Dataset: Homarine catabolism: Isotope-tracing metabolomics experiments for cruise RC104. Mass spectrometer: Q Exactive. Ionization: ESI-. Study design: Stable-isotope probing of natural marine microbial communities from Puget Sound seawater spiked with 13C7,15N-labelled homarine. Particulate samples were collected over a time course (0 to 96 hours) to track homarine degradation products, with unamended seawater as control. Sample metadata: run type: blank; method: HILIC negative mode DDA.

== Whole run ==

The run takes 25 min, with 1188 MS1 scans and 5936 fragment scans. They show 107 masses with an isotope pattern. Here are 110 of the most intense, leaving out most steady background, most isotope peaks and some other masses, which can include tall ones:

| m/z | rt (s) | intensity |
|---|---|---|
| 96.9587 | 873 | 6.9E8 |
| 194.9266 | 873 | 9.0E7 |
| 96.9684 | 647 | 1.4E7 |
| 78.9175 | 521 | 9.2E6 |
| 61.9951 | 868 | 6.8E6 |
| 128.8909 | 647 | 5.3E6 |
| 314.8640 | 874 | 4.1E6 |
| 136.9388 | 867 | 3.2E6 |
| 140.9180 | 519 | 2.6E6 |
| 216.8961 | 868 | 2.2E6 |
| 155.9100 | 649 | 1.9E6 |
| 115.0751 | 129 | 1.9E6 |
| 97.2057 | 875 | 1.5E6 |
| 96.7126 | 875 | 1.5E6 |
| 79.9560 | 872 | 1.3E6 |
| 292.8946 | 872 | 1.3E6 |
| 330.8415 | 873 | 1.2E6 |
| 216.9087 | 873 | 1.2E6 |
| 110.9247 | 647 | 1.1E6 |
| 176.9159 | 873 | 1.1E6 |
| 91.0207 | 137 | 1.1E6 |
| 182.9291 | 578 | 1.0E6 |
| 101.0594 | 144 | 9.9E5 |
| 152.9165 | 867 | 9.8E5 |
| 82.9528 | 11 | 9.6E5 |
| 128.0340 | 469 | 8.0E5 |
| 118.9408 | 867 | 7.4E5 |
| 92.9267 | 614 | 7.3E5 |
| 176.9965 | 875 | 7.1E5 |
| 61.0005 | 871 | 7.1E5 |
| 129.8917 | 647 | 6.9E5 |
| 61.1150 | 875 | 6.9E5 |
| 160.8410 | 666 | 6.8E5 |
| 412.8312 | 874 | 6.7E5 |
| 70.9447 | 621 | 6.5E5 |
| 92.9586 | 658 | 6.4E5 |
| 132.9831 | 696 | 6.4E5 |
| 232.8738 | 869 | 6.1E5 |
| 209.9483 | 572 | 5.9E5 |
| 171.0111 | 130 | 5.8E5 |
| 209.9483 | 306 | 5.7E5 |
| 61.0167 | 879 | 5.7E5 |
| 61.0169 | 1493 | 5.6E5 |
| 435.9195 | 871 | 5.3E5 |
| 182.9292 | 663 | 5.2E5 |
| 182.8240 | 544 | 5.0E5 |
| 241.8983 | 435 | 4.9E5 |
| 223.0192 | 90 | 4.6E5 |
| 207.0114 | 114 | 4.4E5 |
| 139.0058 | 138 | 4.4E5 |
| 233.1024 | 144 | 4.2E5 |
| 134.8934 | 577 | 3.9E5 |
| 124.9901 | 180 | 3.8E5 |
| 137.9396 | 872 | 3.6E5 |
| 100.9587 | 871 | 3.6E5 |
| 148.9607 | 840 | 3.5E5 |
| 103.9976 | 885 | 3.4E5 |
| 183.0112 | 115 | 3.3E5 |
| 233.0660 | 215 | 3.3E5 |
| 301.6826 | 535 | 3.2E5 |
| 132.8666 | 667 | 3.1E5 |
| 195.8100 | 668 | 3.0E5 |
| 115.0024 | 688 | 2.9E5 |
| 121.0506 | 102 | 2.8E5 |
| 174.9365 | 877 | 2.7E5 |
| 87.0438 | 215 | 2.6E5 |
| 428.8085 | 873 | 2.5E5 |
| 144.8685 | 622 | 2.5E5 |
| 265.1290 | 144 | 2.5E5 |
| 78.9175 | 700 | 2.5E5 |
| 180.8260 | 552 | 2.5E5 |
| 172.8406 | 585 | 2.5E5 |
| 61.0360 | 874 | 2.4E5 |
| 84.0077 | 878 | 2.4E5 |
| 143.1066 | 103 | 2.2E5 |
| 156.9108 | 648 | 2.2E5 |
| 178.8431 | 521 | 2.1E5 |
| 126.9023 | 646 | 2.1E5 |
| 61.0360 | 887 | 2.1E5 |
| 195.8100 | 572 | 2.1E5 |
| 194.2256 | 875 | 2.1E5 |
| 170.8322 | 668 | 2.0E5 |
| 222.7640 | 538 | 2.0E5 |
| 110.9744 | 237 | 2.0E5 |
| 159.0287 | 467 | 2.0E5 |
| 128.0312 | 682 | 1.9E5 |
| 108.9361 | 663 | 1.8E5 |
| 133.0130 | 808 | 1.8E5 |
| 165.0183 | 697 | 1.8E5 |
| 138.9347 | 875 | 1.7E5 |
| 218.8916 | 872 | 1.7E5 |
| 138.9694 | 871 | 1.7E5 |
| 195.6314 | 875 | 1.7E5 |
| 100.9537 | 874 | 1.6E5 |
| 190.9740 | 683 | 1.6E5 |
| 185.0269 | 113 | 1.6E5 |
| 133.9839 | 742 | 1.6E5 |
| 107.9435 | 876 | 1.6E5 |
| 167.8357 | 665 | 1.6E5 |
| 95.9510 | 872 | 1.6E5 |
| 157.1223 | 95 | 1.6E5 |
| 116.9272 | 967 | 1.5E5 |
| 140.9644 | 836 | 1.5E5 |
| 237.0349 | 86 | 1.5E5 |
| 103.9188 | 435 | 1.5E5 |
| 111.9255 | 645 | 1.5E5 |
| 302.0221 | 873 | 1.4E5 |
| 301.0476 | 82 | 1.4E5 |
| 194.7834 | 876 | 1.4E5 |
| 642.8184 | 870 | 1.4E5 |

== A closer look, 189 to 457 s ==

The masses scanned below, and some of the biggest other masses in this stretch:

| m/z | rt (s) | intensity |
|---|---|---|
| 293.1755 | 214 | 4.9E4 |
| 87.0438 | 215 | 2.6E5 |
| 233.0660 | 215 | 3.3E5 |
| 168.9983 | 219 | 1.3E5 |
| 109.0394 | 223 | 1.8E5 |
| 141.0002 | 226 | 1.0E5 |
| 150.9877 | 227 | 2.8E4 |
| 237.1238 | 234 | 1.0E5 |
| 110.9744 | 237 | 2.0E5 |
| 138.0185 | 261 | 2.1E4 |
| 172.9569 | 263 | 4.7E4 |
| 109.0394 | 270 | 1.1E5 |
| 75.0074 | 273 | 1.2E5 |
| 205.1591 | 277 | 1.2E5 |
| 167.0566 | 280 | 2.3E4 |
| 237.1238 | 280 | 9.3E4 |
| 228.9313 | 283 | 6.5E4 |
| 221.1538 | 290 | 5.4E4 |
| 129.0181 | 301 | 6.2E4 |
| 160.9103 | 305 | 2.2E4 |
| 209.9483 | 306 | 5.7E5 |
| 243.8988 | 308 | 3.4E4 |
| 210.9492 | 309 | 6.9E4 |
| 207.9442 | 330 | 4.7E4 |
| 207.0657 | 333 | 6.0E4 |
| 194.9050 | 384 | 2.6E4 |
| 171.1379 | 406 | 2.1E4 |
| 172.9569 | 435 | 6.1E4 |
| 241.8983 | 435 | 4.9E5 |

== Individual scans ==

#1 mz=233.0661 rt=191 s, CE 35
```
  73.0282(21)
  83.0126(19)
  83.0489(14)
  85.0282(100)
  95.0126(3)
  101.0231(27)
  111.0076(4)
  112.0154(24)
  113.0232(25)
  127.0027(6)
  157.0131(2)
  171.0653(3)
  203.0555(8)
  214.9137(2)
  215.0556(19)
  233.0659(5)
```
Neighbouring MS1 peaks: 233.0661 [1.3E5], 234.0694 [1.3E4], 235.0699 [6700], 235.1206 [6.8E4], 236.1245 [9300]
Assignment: Ion formula probably C9H13O7-.

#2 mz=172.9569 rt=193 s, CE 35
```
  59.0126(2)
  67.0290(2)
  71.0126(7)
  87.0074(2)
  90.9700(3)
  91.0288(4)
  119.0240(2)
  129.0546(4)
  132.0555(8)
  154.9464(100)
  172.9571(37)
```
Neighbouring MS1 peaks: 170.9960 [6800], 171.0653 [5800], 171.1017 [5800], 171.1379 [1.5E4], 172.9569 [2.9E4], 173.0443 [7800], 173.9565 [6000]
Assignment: Tentative formulas, best first: C7H3Cl2O-, score 0.21. Neutral losses: H2O to 154.9464.

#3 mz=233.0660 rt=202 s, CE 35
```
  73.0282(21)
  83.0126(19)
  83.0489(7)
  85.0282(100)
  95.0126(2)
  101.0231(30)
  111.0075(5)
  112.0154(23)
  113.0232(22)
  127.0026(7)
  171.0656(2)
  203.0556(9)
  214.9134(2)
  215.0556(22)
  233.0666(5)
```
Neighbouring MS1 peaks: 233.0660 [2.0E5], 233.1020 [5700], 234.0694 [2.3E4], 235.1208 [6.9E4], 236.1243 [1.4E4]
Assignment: Ion formula probably C9H13O7-.

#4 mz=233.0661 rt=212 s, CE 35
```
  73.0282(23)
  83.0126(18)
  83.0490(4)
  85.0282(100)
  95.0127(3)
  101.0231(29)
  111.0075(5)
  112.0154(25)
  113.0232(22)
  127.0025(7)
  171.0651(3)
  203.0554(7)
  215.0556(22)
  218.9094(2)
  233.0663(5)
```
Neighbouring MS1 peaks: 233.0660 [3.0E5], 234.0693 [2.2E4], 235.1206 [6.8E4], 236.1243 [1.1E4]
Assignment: Ion formula probably C9H13O7-.

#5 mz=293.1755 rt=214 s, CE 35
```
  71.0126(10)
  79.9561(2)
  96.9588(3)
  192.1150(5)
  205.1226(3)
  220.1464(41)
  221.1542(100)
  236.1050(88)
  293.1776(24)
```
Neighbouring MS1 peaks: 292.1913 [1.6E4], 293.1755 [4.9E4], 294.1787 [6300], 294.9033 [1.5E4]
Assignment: Ion C17H25O4-, likely [M-H]- of C17H26O4; structure open.

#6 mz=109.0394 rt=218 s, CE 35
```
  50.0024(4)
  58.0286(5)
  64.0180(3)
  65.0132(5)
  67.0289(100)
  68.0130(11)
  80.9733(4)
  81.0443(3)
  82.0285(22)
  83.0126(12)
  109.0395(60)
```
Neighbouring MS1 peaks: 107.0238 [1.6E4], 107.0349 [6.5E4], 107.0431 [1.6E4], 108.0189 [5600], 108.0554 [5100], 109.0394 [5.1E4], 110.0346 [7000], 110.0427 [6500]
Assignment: Neutral losses: HCN to 82.0285, C2H2O to 67.0289.

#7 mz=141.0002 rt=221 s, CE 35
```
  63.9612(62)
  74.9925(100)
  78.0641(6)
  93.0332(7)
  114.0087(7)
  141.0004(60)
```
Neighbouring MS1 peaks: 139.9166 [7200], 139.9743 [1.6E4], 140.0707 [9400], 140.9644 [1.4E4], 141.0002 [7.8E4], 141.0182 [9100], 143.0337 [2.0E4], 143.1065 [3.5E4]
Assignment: Reads as inorganic or metal-containing ion. This scan alone may not settle the call. (p = 0.78)

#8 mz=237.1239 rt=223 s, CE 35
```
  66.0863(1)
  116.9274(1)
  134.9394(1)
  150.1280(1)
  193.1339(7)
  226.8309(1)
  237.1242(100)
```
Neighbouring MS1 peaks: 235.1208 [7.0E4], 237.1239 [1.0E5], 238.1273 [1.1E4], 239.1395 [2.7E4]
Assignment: Composition C12H17N2O3-; not identified further. This scan alone may not settle the call.

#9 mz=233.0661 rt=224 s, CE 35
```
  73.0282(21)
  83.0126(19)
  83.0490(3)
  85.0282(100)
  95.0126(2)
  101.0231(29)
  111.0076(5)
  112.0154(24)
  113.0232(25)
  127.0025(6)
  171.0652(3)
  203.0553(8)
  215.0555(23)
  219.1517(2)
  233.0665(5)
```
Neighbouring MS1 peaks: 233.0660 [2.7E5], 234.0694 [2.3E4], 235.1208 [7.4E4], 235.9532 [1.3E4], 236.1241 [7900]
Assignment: Ion formula probably C9H13O7-.

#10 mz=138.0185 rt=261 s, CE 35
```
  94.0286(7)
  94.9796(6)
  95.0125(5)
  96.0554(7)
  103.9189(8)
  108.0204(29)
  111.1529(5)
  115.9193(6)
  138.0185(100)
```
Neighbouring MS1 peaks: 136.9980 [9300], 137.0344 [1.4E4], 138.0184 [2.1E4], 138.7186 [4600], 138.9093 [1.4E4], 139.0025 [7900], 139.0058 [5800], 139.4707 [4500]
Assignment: Neutral losses: HNCO to 95.0125, CO2 to 94.0286. Fragments with one fitting formula: 108.0204 C4H2N3O-.

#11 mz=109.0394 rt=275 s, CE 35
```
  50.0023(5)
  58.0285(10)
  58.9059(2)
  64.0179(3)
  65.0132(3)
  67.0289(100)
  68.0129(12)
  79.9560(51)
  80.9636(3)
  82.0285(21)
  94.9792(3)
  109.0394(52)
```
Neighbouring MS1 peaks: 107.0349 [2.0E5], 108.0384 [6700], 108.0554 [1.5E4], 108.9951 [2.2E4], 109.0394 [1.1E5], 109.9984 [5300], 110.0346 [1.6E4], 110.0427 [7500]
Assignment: Neutral losses: HCN to 82.0285, C2H2O to 67.0289.

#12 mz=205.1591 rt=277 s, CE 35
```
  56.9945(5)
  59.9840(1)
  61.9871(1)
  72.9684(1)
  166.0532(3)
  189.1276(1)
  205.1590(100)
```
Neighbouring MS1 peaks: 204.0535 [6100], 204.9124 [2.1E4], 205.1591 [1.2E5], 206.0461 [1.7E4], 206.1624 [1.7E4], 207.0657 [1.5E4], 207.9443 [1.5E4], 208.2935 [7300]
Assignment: Ion formula probably C14H21O-. May be an in-source fragment.

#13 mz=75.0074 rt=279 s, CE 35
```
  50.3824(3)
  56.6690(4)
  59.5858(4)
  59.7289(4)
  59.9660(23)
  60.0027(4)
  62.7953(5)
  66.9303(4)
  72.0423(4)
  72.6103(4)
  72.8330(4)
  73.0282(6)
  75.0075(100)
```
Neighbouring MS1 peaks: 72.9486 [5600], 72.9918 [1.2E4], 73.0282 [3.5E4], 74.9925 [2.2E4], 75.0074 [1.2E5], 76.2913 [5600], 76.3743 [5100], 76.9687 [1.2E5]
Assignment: Reads as inorganic or metal-containing ion. This scan alone may not settle the call. (p = 0.78)

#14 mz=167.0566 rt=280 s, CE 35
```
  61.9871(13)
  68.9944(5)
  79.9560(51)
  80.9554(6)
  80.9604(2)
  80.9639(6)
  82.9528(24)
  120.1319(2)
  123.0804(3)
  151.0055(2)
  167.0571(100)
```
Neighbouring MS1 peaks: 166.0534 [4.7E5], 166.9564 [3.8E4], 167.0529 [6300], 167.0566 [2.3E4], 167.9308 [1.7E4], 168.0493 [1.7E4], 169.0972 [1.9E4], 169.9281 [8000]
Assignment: Reads as inorganic or metal-containing ion. (p = 0.80) The spectrum may be mixed.

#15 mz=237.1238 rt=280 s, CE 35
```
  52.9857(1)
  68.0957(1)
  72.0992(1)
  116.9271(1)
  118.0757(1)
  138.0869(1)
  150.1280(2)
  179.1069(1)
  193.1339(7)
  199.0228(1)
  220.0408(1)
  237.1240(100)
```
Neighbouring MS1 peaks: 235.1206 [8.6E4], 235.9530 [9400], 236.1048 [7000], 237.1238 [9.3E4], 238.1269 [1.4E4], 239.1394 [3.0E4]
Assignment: Ion formula probably C12H17N2O3-. This scan alone may not settle the call.

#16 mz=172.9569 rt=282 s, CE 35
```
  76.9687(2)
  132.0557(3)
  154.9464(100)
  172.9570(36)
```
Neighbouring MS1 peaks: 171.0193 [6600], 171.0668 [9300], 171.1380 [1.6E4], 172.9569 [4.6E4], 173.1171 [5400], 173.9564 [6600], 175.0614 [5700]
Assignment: Tentative formulas, best first: C7H3Cl2O-, score 0.38. Neutral losses: H2O to 154.9464.

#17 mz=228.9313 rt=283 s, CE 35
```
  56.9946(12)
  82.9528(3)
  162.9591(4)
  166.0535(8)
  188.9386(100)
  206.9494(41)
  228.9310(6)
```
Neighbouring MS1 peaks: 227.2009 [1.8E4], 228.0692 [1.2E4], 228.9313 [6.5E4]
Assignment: Reads as inorganic or metal-containing ion. (p = 0.80)

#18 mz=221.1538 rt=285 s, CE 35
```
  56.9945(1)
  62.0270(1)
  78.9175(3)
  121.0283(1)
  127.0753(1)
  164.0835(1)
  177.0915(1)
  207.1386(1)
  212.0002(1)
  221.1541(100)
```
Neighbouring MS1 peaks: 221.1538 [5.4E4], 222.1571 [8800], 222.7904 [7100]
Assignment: Ion formula probably C14H21O2-. This scan alone may not settle the call.

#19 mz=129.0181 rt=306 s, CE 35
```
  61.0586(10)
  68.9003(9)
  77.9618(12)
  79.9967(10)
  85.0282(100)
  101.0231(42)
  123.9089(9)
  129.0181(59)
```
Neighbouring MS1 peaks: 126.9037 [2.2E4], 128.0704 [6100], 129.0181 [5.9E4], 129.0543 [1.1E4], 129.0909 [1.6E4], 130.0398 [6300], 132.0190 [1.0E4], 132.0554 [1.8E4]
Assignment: Neutral losses: CO to 101.0231, CO2 to 85.0282.

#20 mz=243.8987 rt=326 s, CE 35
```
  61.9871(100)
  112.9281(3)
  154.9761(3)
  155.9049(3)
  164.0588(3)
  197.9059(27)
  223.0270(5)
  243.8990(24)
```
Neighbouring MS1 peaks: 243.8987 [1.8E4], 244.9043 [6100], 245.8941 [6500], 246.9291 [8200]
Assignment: Reads as inorganic or metal-containing ion. (p = 0.65)

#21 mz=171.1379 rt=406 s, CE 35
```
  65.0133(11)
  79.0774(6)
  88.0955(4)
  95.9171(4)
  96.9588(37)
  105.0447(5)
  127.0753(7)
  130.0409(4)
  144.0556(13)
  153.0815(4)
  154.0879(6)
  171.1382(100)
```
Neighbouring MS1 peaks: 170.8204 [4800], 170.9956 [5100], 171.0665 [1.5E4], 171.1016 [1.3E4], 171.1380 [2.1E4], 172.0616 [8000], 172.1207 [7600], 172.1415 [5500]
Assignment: Unassigned. The spectrum may be mixed.

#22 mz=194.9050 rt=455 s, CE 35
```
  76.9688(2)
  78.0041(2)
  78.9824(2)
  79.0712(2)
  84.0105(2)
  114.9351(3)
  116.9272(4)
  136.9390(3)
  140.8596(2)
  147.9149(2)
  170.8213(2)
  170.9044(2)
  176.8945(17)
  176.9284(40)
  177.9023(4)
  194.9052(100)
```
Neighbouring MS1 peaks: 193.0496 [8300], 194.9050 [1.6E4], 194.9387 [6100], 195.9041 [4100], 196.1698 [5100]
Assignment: Reads as inorganic or metal-containing ion. (p = 0.80)

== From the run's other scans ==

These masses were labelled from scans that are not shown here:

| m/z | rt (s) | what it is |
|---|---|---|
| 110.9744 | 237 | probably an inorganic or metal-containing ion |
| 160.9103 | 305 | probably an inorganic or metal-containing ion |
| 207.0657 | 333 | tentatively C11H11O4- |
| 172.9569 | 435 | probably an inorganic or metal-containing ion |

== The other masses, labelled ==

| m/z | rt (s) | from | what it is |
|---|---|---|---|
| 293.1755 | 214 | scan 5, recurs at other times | probably C17H26O4 [M-H]- (perhaps background, or a peak's tail) |
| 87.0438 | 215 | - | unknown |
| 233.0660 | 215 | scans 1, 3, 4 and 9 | tentatively C9H13O7- |
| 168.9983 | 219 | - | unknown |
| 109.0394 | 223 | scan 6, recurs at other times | unknown (perhaps background, or a peak's tail) |
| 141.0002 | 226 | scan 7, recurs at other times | probably an inorganic or metal-containing ion (perhaps background, or a peak's tail) |
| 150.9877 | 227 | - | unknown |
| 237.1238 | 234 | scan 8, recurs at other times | probably C12H17N2O3- (perhaps background, or a peak's tail) |
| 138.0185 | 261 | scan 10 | unknown |
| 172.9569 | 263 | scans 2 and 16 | unknown |
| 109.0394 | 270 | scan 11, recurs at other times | unknown (perhaps background, or a peak's tail) |
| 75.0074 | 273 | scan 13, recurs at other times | probably an inorganic or metal-containing ion (perhaps background, or a peak's tail) |
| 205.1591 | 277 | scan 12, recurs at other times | tentatively C14H21O- (perhaps background, or a peak's tail) |
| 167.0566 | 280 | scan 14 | probably an inorganic or metal-containing ion |
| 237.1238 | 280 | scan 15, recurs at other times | tentatively C12H17N2O3- (perhaps background, or a peak's tail) |
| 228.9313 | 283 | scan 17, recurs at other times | probably an inorganic or metal-containing ion (perhaps background, or a peak's tail) |
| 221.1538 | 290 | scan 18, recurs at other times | tentatively C14H21O2- (perhaps background, or a peak's tail) |
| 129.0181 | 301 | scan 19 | unknown |
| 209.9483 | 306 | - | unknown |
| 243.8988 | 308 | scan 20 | probably an inorganic or metal-containing ion |
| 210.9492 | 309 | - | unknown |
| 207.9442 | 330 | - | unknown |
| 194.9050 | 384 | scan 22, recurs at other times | probably an inorganic or metal-containing ion (perhaps background, or a peak's tail) |
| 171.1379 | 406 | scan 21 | unknown |
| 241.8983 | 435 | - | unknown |